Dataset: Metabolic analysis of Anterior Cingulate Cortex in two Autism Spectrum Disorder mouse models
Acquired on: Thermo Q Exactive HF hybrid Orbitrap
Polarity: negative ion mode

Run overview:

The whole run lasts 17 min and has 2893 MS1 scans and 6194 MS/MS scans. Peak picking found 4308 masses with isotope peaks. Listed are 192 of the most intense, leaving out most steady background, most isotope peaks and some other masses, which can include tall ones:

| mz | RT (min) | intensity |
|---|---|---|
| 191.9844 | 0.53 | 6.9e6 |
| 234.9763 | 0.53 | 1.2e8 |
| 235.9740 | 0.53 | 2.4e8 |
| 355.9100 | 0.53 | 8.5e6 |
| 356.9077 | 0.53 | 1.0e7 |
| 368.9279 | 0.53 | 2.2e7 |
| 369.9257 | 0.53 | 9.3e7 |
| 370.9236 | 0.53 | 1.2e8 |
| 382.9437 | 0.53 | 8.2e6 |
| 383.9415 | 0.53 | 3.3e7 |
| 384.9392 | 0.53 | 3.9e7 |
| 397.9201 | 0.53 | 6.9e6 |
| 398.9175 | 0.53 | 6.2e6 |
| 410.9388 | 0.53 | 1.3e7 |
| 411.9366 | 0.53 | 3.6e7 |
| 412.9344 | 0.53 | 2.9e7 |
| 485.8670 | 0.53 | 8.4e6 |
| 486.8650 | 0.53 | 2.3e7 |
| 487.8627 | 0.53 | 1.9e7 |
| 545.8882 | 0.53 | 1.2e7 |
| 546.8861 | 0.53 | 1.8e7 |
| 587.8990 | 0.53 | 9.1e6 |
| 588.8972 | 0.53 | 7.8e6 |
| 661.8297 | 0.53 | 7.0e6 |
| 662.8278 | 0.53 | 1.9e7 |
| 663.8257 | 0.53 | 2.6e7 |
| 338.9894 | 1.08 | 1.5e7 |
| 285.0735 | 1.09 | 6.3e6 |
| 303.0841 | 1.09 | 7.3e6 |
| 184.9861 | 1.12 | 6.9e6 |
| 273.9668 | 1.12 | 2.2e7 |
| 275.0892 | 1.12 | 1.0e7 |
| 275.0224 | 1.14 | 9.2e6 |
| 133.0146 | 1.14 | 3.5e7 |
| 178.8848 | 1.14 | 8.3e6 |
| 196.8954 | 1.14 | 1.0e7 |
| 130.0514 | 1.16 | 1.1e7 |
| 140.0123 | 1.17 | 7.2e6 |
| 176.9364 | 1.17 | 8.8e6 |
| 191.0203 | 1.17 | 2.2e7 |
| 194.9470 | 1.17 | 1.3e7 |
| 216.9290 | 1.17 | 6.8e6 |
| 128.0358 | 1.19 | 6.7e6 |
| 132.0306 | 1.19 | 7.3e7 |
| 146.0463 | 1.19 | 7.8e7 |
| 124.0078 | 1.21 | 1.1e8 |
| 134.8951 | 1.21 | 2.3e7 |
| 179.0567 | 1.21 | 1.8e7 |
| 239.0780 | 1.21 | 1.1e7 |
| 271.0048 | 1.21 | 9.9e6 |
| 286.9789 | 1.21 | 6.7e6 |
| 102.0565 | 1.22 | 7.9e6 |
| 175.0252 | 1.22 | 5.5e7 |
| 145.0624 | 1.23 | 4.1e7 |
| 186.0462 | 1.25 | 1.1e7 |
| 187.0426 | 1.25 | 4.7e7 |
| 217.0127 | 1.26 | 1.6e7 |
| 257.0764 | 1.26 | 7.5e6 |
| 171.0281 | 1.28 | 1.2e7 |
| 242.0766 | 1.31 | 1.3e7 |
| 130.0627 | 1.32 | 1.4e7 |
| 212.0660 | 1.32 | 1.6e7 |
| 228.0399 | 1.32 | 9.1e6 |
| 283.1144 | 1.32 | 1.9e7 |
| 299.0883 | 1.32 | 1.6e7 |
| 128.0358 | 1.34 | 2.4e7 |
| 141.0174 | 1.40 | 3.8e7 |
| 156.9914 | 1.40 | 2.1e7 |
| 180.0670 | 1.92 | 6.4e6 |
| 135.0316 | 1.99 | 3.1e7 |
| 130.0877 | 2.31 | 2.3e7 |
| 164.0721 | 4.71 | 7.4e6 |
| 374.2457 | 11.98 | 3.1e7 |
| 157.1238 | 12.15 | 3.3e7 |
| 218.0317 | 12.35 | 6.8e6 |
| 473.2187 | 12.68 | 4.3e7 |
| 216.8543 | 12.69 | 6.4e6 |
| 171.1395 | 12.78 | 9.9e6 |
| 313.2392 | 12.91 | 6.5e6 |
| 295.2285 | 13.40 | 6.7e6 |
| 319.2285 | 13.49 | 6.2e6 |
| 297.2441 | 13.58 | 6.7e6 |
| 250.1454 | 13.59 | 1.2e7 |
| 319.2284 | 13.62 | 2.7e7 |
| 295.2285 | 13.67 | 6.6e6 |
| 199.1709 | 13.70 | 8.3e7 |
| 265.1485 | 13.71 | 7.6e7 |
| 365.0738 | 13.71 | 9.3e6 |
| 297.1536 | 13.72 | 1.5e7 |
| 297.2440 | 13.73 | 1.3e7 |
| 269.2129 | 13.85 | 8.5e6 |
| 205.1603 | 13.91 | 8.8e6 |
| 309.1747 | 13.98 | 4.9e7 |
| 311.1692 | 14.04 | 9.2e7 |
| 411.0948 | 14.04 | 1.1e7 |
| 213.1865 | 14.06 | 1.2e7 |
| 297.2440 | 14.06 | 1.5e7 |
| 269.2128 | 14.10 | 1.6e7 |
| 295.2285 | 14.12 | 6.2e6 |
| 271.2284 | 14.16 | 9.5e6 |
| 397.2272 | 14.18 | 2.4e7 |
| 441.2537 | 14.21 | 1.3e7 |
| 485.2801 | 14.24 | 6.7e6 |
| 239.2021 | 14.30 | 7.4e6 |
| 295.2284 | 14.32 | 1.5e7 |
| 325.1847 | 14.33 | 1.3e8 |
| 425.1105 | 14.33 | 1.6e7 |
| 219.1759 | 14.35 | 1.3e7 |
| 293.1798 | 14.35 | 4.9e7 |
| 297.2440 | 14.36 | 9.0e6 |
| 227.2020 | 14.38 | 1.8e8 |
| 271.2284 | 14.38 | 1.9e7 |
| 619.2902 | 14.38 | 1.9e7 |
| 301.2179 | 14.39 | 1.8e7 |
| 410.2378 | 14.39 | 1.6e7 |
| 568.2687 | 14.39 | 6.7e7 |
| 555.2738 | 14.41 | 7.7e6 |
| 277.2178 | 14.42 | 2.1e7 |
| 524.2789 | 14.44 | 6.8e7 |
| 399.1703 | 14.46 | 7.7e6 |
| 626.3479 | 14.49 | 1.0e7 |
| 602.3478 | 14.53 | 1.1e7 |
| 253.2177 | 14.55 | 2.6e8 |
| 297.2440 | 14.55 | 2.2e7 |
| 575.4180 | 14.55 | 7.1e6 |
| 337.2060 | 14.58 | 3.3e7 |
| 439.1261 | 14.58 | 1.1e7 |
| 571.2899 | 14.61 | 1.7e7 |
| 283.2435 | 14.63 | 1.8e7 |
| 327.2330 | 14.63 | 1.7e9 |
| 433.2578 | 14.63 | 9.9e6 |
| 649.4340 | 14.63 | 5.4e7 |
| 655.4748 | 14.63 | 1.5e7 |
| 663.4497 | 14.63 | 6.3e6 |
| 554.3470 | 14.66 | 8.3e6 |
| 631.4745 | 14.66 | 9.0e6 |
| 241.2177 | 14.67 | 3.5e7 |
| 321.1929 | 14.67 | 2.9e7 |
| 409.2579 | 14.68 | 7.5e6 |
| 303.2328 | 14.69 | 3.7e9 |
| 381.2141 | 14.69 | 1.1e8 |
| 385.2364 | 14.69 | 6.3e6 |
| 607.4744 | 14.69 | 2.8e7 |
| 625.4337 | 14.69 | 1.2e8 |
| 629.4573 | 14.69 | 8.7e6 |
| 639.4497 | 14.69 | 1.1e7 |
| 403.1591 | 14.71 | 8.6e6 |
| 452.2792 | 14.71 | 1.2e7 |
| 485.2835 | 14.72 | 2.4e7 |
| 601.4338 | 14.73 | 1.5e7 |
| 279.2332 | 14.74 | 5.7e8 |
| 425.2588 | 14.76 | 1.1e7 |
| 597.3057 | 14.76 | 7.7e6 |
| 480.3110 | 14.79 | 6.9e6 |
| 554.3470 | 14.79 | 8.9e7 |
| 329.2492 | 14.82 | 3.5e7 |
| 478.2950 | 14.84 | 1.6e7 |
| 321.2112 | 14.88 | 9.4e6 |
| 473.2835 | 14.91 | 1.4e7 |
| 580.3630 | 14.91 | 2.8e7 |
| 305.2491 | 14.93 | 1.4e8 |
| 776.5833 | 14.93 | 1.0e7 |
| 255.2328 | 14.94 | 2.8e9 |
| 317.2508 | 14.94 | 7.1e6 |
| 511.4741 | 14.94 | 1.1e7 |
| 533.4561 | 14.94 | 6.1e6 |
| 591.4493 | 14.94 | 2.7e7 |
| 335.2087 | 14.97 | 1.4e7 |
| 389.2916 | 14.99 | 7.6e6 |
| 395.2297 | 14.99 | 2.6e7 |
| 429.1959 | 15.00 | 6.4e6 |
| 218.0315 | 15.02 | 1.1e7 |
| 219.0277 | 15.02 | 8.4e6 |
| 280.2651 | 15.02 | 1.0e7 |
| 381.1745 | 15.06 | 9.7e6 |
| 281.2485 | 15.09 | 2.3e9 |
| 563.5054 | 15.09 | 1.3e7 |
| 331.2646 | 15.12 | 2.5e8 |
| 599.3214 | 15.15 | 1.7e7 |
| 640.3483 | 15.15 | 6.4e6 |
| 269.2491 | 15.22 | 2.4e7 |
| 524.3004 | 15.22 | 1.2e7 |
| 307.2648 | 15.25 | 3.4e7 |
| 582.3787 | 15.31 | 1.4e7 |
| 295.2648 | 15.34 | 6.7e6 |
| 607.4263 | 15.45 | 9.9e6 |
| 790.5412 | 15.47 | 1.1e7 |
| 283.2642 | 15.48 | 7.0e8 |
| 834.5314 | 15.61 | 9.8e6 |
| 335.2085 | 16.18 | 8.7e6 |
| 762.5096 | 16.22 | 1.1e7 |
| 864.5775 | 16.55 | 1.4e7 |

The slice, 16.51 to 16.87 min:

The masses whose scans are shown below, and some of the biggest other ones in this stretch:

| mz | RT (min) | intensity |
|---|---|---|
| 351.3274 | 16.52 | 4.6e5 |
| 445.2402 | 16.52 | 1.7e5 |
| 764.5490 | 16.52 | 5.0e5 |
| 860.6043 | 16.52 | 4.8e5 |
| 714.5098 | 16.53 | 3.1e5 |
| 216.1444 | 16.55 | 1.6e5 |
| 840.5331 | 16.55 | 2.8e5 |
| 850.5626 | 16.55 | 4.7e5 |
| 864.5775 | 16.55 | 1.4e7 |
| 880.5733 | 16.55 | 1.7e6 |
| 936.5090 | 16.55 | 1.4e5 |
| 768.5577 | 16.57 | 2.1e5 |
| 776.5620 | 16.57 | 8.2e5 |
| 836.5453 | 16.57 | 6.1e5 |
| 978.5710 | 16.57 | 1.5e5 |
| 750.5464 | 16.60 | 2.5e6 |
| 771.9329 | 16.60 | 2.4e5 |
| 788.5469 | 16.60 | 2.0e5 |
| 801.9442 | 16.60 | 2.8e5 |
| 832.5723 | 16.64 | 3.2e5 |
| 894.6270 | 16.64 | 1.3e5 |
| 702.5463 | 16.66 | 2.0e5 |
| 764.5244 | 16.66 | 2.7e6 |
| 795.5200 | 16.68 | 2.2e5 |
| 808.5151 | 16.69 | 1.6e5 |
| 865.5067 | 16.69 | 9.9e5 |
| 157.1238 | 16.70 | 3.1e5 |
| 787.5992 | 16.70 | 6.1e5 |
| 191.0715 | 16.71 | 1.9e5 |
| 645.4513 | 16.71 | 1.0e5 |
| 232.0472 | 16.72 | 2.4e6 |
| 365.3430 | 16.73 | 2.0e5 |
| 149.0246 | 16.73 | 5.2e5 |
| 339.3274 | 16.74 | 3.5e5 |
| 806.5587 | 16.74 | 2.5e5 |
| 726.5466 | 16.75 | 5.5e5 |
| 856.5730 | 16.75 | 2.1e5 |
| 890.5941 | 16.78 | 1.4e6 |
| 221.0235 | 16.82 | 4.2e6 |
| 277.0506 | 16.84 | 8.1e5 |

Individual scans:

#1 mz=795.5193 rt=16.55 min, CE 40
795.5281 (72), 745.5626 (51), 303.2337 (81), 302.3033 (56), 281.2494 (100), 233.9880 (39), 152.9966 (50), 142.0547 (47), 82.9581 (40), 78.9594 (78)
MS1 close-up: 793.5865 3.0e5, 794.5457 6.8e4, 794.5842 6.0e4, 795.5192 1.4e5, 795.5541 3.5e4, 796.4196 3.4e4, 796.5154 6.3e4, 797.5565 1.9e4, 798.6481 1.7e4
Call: The fragments point to phosphatidylglycerol (or its isomer BMP): PG 18:1_20:4, C44H77O10P, [M-H]-.
Assigned peaks: 78.9594 O3P-; 152.9966 C3H6O5P-; 281.2494 C18H33O2-; 303.2337 C20H31O2-; 795.5281 precursor

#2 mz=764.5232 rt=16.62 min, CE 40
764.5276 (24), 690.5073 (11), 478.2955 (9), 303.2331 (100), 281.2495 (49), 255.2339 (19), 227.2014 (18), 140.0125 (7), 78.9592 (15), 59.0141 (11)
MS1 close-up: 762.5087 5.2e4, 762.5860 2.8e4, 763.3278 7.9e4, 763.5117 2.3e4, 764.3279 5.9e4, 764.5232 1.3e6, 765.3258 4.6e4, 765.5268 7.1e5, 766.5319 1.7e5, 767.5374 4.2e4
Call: Level 3: PE 18:1_20:4 | C43H76NO8P | [M-H]-.
Assigned peaks: 59.0141 C2H3O2-; 78.9592 O3P-; 140.0125 C2H7NO4P-; 227.2014 C14H27O2-; 255.2339 C16H31O2-; 281.2495 C18H33O2-; 303.2331 C20H31O2-; 478.2955 C23H45NO7P-; 764.5276 precursor

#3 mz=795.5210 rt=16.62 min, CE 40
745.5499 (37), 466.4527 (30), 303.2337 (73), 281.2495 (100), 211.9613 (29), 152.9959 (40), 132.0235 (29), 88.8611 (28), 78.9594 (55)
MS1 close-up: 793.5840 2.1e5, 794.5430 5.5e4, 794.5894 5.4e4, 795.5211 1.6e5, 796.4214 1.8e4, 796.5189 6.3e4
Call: Level 3: PG 18:1_20:4 | C44H77O10P | [M-H]-. Chain lengths come from the fragments; sn-positions and double-bond positions are open.
Assigned peaks: 78.9594 O3P-; 152.9959 C3H6O5P-; 281.2495 C18H33O2-; 303.2337 C20H31O2-

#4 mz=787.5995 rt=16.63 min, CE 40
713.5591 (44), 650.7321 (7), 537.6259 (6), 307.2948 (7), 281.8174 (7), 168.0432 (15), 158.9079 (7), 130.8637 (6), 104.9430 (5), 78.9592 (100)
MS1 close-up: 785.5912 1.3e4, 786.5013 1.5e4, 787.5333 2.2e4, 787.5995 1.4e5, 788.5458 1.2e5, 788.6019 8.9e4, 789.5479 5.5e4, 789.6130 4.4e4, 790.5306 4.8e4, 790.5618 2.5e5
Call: [M+CH3COO]- of SM 36:2;O2, C41H81N2O6P. Confidence 0.97.
Assigned peaks: 78.9592 O3P-; 168.0432 C4H11NO4P-

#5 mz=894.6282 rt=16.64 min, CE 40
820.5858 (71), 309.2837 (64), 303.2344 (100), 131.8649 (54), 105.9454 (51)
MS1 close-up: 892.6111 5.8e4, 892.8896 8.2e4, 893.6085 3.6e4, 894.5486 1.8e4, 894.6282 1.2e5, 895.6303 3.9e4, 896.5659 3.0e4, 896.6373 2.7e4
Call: Ion formula C50H89NO10P-; adduct and structure open. This scan alone may not settle the call.

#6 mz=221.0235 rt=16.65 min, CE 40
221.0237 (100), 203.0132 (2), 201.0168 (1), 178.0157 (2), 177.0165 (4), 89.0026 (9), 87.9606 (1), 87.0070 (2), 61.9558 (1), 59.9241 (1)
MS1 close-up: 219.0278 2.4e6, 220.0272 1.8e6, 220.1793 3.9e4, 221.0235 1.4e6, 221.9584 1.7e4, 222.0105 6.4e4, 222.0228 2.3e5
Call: Precursor loses H2O to 203.0132, HF to 201.0168. No formula scored well. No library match.

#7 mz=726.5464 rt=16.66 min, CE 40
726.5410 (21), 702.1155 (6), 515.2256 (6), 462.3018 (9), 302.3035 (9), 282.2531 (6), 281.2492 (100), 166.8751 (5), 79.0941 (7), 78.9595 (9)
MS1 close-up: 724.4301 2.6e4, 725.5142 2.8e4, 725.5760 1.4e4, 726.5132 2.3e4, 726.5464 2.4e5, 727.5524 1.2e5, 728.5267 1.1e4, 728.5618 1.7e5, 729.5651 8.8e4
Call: [M-H]- of PE O-36:3, C41H78NO7P. Confidence 0.94.
Assigned peaks: 78.9595 O3P-; 281.2492 C18H33O2-; 462.3018 C23H45NO6P-; 726.5410 precursor

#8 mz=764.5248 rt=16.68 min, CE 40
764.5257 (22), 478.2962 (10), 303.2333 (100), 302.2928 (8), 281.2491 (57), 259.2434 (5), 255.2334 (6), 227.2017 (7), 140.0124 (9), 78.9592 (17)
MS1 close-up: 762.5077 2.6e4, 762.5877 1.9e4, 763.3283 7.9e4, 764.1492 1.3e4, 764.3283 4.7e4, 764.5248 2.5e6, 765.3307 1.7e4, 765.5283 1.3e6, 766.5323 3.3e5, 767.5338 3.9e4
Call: Level 3: PE 18:1_20:4 | C43H76NO8P | [M-H]-. Chain lengths come from the fragments; sn-positions and double-bond positions are open.
Assigned peaks: 78.9592 O3P-; 140.0124 C2H7NO4P-; 227.2017 C14H27O2-; 255.2334 C16H31O2-; 259.2434 C19H31-; 281.2491 C18H33O2-; 303.2333 C20H31O2-; 478.2962 C23H45NO7P-; 764.5257 precursor

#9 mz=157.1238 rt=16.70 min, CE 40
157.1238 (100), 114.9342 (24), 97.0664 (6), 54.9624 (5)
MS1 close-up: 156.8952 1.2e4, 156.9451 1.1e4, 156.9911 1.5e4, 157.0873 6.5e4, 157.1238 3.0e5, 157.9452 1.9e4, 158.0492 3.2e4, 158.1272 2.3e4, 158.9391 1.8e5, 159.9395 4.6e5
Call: C9H17O2-; most likely C9H18O2 as [M-H]-. No structure assigned.

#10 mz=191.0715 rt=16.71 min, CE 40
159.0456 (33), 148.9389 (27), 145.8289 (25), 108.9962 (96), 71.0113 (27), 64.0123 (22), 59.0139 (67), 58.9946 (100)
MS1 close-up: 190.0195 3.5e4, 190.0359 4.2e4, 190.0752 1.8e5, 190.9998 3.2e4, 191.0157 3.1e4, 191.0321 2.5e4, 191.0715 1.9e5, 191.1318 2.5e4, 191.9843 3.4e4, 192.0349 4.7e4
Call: Precursor loses CH4O to 159.0456. No formula scored well. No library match.

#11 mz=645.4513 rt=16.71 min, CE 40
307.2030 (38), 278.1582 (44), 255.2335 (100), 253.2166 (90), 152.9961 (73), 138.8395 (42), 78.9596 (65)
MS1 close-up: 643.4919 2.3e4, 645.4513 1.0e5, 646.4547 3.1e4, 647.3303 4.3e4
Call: phosphatidic acid; PA 16:0_16:1; C35H67O8P; [M-H]-. Double-bond positions are not determined.
Assigned peaks: 78.9596 O3P-; 152.9961 C3H6O5P-; 255.2335 C16H31O2-

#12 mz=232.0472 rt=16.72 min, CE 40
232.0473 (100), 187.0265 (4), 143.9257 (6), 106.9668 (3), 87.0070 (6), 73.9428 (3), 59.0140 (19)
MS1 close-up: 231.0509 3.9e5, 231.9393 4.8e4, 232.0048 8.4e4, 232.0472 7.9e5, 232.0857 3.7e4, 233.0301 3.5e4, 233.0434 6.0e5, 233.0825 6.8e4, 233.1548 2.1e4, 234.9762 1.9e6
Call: Tentative composition C8H10NO7-. This scan alone may not settle the call.

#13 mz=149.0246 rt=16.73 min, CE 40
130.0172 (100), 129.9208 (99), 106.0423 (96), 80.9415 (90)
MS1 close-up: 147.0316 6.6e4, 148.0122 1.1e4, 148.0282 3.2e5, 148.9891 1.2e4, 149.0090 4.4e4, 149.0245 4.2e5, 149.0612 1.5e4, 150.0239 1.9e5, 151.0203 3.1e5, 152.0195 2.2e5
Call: Tentative composition C8H5O3-. Some main peaks are unassigned, so the spectrum may be mixed.

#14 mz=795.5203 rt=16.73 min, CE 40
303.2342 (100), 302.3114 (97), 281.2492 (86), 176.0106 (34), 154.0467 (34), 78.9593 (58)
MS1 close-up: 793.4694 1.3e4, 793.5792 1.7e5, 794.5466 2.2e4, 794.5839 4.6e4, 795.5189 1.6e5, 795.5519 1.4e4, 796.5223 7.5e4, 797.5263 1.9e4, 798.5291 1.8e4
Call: C44H76O10P-; most likely C44H77O10P as [M-H]-. No structure assigned. Confidence 0.87. Likely class: Glycerophospholipids.
Assigned peaks: 78.9593 O3P-; 281.2492 C18H33O2-; 303.2342 C20H31O2-

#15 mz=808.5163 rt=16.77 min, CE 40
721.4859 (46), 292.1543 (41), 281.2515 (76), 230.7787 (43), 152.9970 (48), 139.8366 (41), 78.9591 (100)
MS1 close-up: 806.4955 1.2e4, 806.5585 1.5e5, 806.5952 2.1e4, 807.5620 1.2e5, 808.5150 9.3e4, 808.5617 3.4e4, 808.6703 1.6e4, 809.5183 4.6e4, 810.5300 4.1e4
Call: Tentative composition C44H75NO10P-.

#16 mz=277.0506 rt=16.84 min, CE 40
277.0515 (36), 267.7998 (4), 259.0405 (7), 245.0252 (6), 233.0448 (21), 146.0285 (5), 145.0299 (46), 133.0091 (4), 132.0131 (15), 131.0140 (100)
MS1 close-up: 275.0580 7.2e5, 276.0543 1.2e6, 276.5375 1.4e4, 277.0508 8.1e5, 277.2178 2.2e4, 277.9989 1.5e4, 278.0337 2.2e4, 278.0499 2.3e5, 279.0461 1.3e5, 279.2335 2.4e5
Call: Formula only (level 4): C9H14N2O6S, [M-H]-.
Assigned peaks: 132.0131 C4H6NO2S- (loss of C5H7NO4); 133.0091 C3H5N2O2S- (loss of C6H8O4); 145.0299 C9H5O2-; 146.0285 C5H8NO2S- (loss of C4H5NO4); 245.0252 C8H9N2O5S- (loss of CH4O); 259.0405 C9H11N2O5S- (loss of H2O); 277.0515 precursor

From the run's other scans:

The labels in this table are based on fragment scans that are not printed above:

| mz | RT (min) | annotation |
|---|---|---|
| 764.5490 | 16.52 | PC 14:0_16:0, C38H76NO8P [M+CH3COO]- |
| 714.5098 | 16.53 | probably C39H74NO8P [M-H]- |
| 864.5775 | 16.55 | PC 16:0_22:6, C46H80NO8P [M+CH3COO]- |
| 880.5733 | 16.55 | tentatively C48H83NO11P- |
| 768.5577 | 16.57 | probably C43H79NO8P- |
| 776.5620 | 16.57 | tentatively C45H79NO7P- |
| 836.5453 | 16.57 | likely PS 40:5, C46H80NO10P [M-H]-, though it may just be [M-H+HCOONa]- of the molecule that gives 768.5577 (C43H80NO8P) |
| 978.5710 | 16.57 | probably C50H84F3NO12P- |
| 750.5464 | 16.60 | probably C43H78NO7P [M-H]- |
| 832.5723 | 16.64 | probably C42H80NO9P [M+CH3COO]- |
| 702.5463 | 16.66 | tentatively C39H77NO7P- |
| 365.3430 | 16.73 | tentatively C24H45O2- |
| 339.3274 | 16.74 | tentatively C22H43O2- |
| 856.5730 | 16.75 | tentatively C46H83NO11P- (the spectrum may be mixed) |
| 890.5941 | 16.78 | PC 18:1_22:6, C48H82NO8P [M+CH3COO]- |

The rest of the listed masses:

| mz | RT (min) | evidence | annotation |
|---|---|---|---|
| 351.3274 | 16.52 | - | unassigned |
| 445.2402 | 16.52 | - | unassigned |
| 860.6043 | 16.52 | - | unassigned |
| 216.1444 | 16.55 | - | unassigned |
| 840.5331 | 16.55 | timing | probably [M+Cl]- of the molecule that gives 864.5775 (PC 16:0_22:6) |
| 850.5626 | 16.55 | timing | probably [M+HCOO]- of the molecule that gives 864.5775 (PC 16:0_22:6) |
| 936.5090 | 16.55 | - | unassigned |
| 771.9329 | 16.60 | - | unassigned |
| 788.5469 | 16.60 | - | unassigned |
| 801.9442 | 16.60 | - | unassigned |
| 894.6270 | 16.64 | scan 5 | probably C50H89NO10P- |
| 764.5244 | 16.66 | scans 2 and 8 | PE 18:1_20:4, C43H76NO8P [M-H]- |
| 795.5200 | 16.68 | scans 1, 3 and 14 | PG 18:1_20:4 or its isomer BMP, C44H77O10P [M-H]- |
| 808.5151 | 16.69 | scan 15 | tentatively C44H75NO10P- |
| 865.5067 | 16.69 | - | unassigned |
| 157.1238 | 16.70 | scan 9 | probably C9H18O2 [M-H]- |
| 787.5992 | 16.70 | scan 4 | SM 36:2;O2, C41H81N2O6P [M+CH3COO]- |
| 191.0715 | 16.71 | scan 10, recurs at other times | unassigned (perhaps background, or a peak's tail) |
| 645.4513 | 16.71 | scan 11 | PA 16:0_16:1, C35H67O8P [M-H]- |
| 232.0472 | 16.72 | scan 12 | tentatively C8H10NO7- |
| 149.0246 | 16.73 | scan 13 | tentatively C8H5O3- (the spectrum may be mixed) |
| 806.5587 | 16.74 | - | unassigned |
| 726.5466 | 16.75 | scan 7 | PE O-36:3, C41H78NO7P [M-H]- |
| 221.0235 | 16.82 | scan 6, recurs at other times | unassigned (perhaps background, or a peak's tail) |
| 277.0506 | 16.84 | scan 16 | probably C9H14N2O6S [M-H]- |

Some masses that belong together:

- At 16.55 min, 3 masses probably come from one molecule, PC 16:0_22:6 (C46H80NO8P): 864.5775 [M+CH3COO]-, 850.5626 [M+HCOO]- and 840.5331 [M+Cl]-.